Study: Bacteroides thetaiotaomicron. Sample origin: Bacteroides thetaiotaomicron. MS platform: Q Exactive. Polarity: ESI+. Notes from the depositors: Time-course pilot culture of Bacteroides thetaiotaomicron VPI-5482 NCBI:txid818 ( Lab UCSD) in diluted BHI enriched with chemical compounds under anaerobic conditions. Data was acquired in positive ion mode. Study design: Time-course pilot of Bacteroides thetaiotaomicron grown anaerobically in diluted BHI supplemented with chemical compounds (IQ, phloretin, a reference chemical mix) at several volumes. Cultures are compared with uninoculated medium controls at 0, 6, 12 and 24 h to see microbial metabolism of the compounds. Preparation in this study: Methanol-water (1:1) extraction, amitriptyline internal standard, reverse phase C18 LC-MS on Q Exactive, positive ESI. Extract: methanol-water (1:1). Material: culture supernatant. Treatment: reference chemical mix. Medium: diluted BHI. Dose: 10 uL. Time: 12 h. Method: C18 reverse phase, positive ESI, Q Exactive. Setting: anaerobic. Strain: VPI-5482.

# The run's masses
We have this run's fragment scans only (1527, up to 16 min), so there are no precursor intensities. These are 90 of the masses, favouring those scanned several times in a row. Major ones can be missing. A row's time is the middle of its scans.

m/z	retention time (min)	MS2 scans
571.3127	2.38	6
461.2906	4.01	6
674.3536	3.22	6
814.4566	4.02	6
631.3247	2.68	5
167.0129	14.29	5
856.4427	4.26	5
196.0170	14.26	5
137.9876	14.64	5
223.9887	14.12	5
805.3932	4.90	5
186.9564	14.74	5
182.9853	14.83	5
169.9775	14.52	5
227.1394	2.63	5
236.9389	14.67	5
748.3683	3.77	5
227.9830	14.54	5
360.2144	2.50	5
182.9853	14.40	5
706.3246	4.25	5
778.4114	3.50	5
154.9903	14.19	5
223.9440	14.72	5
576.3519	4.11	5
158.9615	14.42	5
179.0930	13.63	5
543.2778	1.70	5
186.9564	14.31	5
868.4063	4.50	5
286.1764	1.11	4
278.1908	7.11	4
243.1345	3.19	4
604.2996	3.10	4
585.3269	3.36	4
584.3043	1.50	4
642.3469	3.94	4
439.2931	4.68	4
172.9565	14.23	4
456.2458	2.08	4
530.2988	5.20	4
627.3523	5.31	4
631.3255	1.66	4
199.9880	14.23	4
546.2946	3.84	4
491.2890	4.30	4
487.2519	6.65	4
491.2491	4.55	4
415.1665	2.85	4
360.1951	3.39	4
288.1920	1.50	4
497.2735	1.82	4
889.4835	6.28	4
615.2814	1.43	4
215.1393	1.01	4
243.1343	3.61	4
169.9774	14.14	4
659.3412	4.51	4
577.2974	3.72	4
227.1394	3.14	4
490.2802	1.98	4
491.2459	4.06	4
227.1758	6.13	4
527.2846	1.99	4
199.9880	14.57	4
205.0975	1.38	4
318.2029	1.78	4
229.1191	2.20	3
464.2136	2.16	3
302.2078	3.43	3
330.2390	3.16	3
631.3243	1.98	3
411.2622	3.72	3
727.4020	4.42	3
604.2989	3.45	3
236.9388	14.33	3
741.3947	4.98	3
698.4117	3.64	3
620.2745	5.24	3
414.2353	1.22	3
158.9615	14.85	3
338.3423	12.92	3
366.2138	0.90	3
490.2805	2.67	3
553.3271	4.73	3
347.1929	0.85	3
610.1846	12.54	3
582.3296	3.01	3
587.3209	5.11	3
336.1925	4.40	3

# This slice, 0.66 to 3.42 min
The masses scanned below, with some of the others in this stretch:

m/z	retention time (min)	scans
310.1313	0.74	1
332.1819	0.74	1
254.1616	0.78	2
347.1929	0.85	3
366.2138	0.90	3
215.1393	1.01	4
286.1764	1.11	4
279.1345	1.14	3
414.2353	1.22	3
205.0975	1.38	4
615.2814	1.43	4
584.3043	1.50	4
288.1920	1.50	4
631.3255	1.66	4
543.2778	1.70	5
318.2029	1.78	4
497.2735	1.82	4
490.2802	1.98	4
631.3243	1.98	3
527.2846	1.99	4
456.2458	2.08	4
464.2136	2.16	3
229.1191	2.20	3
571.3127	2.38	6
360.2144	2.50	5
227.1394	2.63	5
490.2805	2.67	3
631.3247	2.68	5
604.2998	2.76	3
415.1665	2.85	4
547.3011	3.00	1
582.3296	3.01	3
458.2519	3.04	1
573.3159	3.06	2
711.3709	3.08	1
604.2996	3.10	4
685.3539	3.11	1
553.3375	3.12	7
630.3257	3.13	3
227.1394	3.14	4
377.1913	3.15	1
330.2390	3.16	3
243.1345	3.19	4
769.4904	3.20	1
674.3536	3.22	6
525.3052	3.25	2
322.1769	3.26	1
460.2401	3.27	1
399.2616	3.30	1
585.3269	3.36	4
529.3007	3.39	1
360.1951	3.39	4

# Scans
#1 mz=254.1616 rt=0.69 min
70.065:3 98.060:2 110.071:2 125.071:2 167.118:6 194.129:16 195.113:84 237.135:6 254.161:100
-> [M+H]+ of C11H19N5O2; a weak lead is Verpacamide A, NC(N)=NCCCC1NC(=O)C2CCCN2C1=O or something close to it. Likely class: Carboxylic acids and derivatives.
Annotated peaks:
167.118: C9H15N2O+ (C2H5N3O lost)
194.129: C10H16N3O+ (CH4N2O lost)
195.113: C10H15N2O2+ (CH5N3 lost)
237.135: C11H17N4O2+ (NH3 lost)
254.161: C11H20N5O2+ (precursor)

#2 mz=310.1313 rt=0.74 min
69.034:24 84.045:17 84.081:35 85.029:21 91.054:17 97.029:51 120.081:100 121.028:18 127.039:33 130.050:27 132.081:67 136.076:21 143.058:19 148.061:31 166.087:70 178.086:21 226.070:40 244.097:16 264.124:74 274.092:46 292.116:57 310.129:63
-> Ion formula probably C15H20NO6+.
Annotated peaks:
69.034: C4H5O+
84.045: C4H6NO+
84.081: C5H10N+
85.029: C4H5O2+
91.054: C7H7+
97.029: C5H5O2+
120.081: C8H10N+
121.028: C7H5O2+
127.039: C6H7O3+
130.050: C5H8NO3+
132.081: C9H10N+
136.076: C8H10NO+
148.061: C5H10NO4+
166.087: C9H12NO2+
178.086: C10H12NO2+
226.070: C10H12NO5+ (C5H8O lost)
244.097: C14H14NO3+
264.124: C14H18NO4+ (CH2O2 lost)
310.129: C15H20NO6+ (precursor)

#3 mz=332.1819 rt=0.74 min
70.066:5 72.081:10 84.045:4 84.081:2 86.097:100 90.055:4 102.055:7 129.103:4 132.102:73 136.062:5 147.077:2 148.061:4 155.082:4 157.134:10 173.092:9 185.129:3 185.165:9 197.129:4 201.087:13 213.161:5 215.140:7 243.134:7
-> Likely formula C14H25N3O6 ([M+H]+, ion C14H26N3O6+).
Possible structures for C14H25N3O6 [M+H]+ (probability):
Glu-Ala-Ile, CCC(C)C(NC(=O)C(C)NC(=O)C(N)CCC(=O)O)C(=O)O, p=6%
Ala-Glu-Ile, CCC(C)C(NC(=O)C(CCC(=O)O)NC(=O)C(C)N)C(=O)O, p=5%
none of these, p=89%
Annotated peaks:
70.066: C4H8N+
72.081: C4H10N+
86.097: C5H12N+
102.055: C4H8NO2+
132.102: C6H14NO2+
155.082: C7H11N2O2+
157.134: C8H17N2O+
173.092: C7H13N2O3+
185.165: C10H21N2O+
197.129: C10H17N2O2+
201.087: C8H13N2O4+
213.161: C11H21N2O2+
215.140: C10H19N2O3+
243.134: C11H19N2O4+ (C3H7NO2 lost)

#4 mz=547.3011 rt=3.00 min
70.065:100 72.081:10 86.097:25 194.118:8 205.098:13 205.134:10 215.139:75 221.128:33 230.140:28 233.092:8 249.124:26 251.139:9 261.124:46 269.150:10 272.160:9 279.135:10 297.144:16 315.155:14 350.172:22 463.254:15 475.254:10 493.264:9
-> Small ions: 86.097 C5H12N+, 72.081 C4H10N+, 70.065 C4H8N+. Often a marker: 86.097 (leucine or isoleucine immonium), 70.065 (proline immonium); isomers are possible.

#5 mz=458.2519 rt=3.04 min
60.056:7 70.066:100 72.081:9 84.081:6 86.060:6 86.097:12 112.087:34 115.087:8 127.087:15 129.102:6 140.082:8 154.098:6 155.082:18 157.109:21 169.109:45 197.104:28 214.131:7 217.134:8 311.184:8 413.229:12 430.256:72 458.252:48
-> Ion formula probably C22H32N7O4+. Likely class: Carboxylic acids and derivatives.
Possible structures for C22H31N7O4 [M+H]+ (probability):
N=C(N)NCCCC1NC(=O)CNC(=O)C2CCCN2C(=O)C(Cc2ccccc2)NC1=O (in silico), p=8%
N=C(N)NCCCC1NC(=O)C(Cc2ccccc2)NC(=O)C2CCCN2C(=O)CNC1=O (in silico), p=4%
none of these, p=88%
Annotated peaks:
70.066: C4H8N+
72.081: C4H10N+
84.081: C5H10N+
86.060: C4H8NO+
86.097: C5H12N+
112.087: C5H10N3+
115.087: C5H11N2O+
127.087: C6H11N2O+
129.102: C6H13N2O+
140.082: C6H10N3O+
154.098: C7H12N3O+
155.082: C7H11N2O2+
157.109: C6H13N4O+
169.109: C7H13N4O+
197.104: C8H13N4O2+
214.131: C8H16N5O2+
217.134: C13H17N2O+
311.184: C13H23N6O3+
413.229: C21H29N6O3+ (CH3NO lost)
430.256: C21H32N7O3+ (CO lost)
458.252: C22H32N7O4+ (precursor)

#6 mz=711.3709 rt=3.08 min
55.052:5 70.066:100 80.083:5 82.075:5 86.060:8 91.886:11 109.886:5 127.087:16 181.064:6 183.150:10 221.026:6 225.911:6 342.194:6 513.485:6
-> Likely formula C31H50N8O11 ([M+H]+, ion C31H51N8O11+). A better scan would help confirm this.
Annotated peaks:
70.066: C4H8N+
86.060: C4H8NO+
127.087: C6H11N2O+
183.150: C10H19N2O+

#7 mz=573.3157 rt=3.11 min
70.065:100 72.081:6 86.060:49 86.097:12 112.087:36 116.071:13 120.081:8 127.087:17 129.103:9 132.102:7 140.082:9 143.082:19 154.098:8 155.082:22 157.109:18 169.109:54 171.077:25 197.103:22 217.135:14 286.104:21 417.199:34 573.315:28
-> [M+H]+ of C27H40N8O6; a weak lead is NC(N)=NCCCC(N)C(=O)NCC(=O)N1CCCC1C(=O)NC(Cc1ccccc1)C(=O)N1CCCC1C(=O)O or something close to it.
Possible structures for C27H40N8O6 [M+H]+ (probability):
NC(N)=NCCCC(N)C(=O)NCC(=O)N1CCCC1C(=O)NC(Cc1ccccc1)C(=O)N1CCCC1C(=O)O, p=42%
none of these, p=58%
Annotated peaks:
70.065: C4H8N+
72.081: C4H10N+
86.060: C4H8NO+
86.097: C5H12N+
112.087: C5H10N3+
116.071: C5H10NO2+
120.081: C8H10N+
127.087: C6H11N2O+
129.103: C6H13N2O+
132.102: C6H14NO2+
140.082: C6H10N3O+
143.082: C6H11N2O2+
154.098: C7H12N3O+
155.082: C7H11N2O2+
157.109: C6H13N4O+
169.109: C7H13N4O+
171.077: C7H11N2O3+
286.104: C11H16N3O6+
417.199: C18H25N8O4+
573.315: C27H41N8O6+ (precursor)

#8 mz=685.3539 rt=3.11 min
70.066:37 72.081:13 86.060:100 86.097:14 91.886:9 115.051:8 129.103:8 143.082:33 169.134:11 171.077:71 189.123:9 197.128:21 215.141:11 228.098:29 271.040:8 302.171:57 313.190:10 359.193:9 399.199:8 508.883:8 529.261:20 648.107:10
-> Small ions: 171.077 C7H11N2O3+, 169.134 C9H17N2O+, 143.082 C6H11N2O2+, 129.103 C6H13N2O+, 115.051 C4H7N2O2+, 86.097 C5H12N+, 86.060 C4H8NO+, 72.081 C4H10N+, 70.066 C4H8N+. Often a marker: 70.066 (proline immonium); isomers are possible.

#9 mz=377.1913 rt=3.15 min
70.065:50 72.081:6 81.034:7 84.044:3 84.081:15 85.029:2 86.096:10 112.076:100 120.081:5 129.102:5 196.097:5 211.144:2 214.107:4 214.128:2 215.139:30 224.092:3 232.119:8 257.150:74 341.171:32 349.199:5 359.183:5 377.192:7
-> Formula candidates: C16H29N2O8+ 0.50. Precursor loses C6H10O5 to 215.139. Small ions: 112.076 C6H10NO+, 86.096 C5H12N+, 84.081 C5H10N+, 81.034 C5H5O+, 72.081 C4H10N+, 70.065 C4H8N+. Often a marker: 84.081 (lysine or pipecolate immonium), 70.065 (proline immonium); isomers are possible.

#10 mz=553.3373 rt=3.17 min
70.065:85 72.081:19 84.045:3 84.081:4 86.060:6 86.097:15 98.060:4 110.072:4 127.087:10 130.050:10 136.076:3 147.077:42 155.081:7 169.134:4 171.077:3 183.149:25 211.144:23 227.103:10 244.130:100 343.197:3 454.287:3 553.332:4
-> [M+H]+ of C26H44N6O7; a weak lead is CC(C)CC(N)C(=O)N1CCCC1C(=O)NC(C(=O)N1CCCC1C(=O)NC(CCC(N)=O)C(=O)O)C(C)C or something close to it.
Annotated peaks:
70.065: C4H8N+
72.081: C4H10N+
86.060: C4H8NO+
86.097: C5H12N+
127.087: C6H11N2O+
130.050: C5H8NO3+
147.077: C5H11N2O3+
155.081: C7H11N2O2+
169.134: C9H17N2O+
183.149: C10H19N2O+
211.144: C11H19N2O2+
227.103: C10H15N2O4+
244.130: C10H18N3O4+
553.332: C26H45N6O7+ (precursor)

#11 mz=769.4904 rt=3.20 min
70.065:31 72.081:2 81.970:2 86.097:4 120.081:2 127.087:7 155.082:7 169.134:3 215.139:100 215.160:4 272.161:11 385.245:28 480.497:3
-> Small ions: 155.082 C7H11N2O2+, 127.087 C6H11N2O+, 70.065 C4H8N+. Often a marker: 70.065 (proline immonium); isomers are possible.

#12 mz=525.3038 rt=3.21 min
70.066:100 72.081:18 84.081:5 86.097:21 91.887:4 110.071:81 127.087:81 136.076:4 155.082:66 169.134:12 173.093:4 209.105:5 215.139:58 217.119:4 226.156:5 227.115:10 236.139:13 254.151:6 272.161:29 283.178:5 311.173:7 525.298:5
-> Ion formula probably C24H41N6O7+.
Annotated peaks:
70.066: C4H8N+
72.081: C4H10N+
84.081: C5H10N+
86.097: C5H12N+
110.071: C5H8N3+
127.087: C6H11N2O+
136.076: C8H10NO+
155.082: C7H11N2O2+
169.134: C9H17N2O+
215.139: C10H19N2O3+
226.156: C11H20N3O2+
227.115: C11H17NO4+•
236.139: C12H18N3O2+
254.151: C12H20N3O3+
272.161: C12H22N3O4+
311.173: C14H23N4O4+
525.298: C24H41N6O7+ (precursor)

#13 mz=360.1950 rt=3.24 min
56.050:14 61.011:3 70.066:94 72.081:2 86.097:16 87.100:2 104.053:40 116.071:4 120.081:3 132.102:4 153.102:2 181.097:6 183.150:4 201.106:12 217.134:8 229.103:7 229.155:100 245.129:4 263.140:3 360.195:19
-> Likely formula C16H29N3O4S ([M+H]+, ion C16H30N3O4S+).
Possible structures for C16H29N3O4S [M+H]+ (probability):
Met-Pro-Leu, CSCCC(N)C(=O)N1CCCC1C(=O)NC(CC(C)C)C(=O)O, p=20%
Met-Pro-Ile, CCC(C)C(NC(=O)C1CCCN1C(=O)C(N)CCSC)C(=O)O, p=17%
none of these, p=63%
Annotated peaks:
56.050: C3H6N+
70.066: C4H8N+
86.097: C5H12N+
104.053: C4H10NS+
116.071: C5H10NO2+
181.097: C9H13N2O2+
201.106: C9H17N2OS+
217.134: C13H17N2O+
229.155: C11H21N2O3+
360.195: C16H30N3O4S+ (precursor)

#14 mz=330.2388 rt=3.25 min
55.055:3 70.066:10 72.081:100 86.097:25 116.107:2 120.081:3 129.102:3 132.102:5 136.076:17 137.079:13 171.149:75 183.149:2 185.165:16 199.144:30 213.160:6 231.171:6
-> Likely formula C16H31N3O4 ([M+H]+, ion C16H32N3O4+).
Possible structures for C16H31N3O4 [M+H]+ (probability):
Val-Val-Leu, CC(C)CC(NC(=O)C(NC(=O)C(N)C(C)C)C(C)C)C(=O)O, p=29%
Val-Val-Ile, CCC(C)C(NC(=O)C(NC(=O)C(N)C(C)C)C(C)C)C(=O)O, p=18%
none of these, p=53%
Annotated peaks:
70.066: C4H8N+
72.081: C4H10N+
86.097: C5H12N+
132.102: C6H14NO2+
136.076: C8H10NO+
171.149: C9H19N2O+
185.165: C10H21N2O+
199.144: C10H19N2O2+
213.160: C11H21N2O2+
231.171: C11H23N2O3+ (C5H9NO lost)

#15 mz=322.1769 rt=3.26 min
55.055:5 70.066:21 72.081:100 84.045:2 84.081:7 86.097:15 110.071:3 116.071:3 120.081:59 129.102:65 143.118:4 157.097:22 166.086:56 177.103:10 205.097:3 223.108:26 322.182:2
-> [M+H]+ of C16H23N3O4; a weak lead is Val-Gly-Phe, CC(C)C(N)C(=O)NCC(=O)NC(Cc1ccccc1)C(=O)O or something close to it. Likely class: Polypeptides.
Annotated peaks:
55.055: C4H7+
70.066: C4H8N+
72.081: C4H10N+
84.081: C5H10N+
86.097: C5H12N+
120.081: C8H10N+
129.102: C6H13N2O+
143.118: C7H15N2O+
157.097: C7H13N2O2+
166.086: C9H12NO2+
177.103: C10H13N2O+
223.108: C11H15N2O3+ (C5H9NO lost)

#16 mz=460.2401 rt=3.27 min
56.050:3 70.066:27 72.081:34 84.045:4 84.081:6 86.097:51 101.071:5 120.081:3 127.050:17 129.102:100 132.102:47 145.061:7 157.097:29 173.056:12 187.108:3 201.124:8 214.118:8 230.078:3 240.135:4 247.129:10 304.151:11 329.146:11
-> Likely formula C19H33N5O8 ([M+H]+, ion C19H34N5O8+).
Possible structures for C19H33N5O8 [M+H]+ (probability):
CC(C)CC(NC(=O)C(CC(=O)O)NC(=O)CNC(=O)C(NC(=O)CN)C(C)C)C(=O)O (in silico), p=12%
none of these, p=88%
Annotated peaks:
70.066: C4H8N+
72.081: C4H10N+
84.045: C4H6NO+
84.081: C5H10N+
86.097: C5H12N+
101.071: C4H9N2O+
127.050: C5H7N2O2+
129.102: C6H13N2O+
132.102: C6H14NO2+
145.061: C5H9N2O3+
157.097: C7H13N2O2+
173.056: C6H9N2O4+
201.124: C9H17N2O3+
214.118: C9H16N3O3+
240.135: C11H18N3O3+
247.129: C10H19N2O5+
304.151: C12H22N3O6+
329.146: C13H21N4O6+

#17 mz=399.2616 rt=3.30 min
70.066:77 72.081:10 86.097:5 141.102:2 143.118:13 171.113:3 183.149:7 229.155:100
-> [M+H]+ of C19H34N4O5; a weak lead is CCC(C)C(NC(=O)C1CCCN1C(=O)C(NC(=O)C(C)N)C(C)C)C(=O)O or something close to it.
Possible structures for C19H34N4O5 [M+H]+ (probability):
CCC(C)C(NC(=O)C1CCCN1C(=O)C(NC(=O)C(C)N)C(C)C)C(=O)O, p=36%
CC(C)CC(NC(=O)C1CCCN1C(=O)C(NC(=O)C(C)N)C(C)C)C(=O)O (in silico), p=3%
none of these, p=61%
Annotated peaks:
70.066: C4H8N+
72.081: C4H10N+
86.097: C5H12N+
143.118: C7H15N2O+
183.149: C10H19N2O+
229.155: C11H21N2O3+

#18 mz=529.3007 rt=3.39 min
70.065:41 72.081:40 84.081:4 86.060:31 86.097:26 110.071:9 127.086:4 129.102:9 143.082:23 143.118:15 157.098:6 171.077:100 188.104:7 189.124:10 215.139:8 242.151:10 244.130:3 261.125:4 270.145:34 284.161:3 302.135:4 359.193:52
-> Likely formula C23H40N6O8 ([M+H]+, ion C23H41N6O8+). Likely class: Carboxylic acids and derivatives.
Annotated peaks:
70.065: C4H8N+
72.081: C4H10N+
86.060: C4H8NO+
86.097: C5H12N+
110.071: C5H8N3+
127.086: C6H11N2O+
129.102: C6H13N2O+
143.082: C6H11N2O2+
143.118: C7H15N2O+
157.098: C7H13N2O2+
171.077: C7H11N2O3+
188.104: C7H14N3O3+
189.124: C8H17N2O3+
215.139: C10H19N2O3+
242.151: C11H20N3O3+
270.145: C12H20N3O4+
359.193: C15H27N4O6+

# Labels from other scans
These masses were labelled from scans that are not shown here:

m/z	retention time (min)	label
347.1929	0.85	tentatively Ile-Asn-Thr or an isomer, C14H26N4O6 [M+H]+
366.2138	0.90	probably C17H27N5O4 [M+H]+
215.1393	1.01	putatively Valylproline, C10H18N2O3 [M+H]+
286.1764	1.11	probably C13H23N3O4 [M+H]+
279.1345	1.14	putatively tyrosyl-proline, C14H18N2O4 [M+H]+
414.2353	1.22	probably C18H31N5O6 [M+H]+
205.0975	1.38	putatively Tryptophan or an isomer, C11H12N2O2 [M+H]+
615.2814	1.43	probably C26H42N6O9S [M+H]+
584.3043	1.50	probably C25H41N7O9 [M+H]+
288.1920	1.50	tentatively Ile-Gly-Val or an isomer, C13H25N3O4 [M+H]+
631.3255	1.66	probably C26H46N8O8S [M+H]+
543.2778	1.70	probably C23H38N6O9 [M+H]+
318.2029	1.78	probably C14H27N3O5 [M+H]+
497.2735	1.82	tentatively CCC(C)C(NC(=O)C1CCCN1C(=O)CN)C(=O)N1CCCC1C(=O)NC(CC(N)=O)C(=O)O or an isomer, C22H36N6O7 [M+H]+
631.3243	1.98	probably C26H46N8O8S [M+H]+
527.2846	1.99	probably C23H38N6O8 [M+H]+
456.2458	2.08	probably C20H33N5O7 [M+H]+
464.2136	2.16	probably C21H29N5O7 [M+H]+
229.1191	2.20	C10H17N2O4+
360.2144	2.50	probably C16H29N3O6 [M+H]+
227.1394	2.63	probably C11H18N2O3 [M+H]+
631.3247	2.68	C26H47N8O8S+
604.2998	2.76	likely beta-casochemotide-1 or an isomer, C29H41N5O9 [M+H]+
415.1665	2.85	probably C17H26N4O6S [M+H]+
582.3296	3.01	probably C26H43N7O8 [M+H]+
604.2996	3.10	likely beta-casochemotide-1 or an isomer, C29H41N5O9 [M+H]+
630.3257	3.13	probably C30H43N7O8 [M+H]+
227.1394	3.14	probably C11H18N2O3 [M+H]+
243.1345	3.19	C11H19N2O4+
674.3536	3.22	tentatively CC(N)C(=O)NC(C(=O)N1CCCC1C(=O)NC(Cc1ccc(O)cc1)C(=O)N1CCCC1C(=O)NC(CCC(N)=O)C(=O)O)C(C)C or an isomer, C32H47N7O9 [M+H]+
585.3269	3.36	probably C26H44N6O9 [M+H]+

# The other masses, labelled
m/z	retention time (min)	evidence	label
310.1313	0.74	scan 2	tentatively C15H20NO6+
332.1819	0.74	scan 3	probably C14H25N3O6 [M+H]+
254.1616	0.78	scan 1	tentatively Verpacamide A or an isomer, C11H19N5O2 [M+H]+
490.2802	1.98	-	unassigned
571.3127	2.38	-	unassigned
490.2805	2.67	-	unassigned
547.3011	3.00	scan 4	unassigned
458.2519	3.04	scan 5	tentatively C22H32N7O4+
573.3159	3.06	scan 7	tentatively NC(N)=NCCCC(N)C(=O)NCC(=O)N1CCCC1C(=O)NC(Cc1ccccc1)C(=O)N1CCCC1C(=O)O or an isomer, C27H40N8O6 [M+H]+
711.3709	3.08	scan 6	probably C31H50N8O11 [M+H]+
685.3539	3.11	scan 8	unassigned
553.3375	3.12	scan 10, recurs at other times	tentatively CC(C)CC(N)C(=O)N1CCCC1C(=O)NC(C(=O)N1CCCC1C(=O)NC(CCC(N)=O)C(=O)O)C(C)C or an isomer, C26H44N6O7 [M+H]+ (perhaps background, or a peak's tail)
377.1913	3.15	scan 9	unassigned
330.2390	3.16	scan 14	probably C16H31N3O4 [M+H]+
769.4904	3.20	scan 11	unassigned
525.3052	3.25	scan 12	tentatively C24H41N6O7+
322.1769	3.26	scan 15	tentatively Val-Gly-Phe or an isomer, C16H23N3O4 [M+H]+
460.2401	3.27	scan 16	probably C19H33N5O8 [M+H]+
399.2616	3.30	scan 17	tentatively CCC(C)C(NC(=O)C1CCCN1C(=O)C(NC(=O)C(C)N)C(C)C)C(=O)O or an isomer, C19H34N4O5 [M+H]+
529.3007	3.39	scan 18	probably C23H40N6O8 [M+H]+
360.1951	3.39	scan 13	probably C16H29N3O4S [M+H]+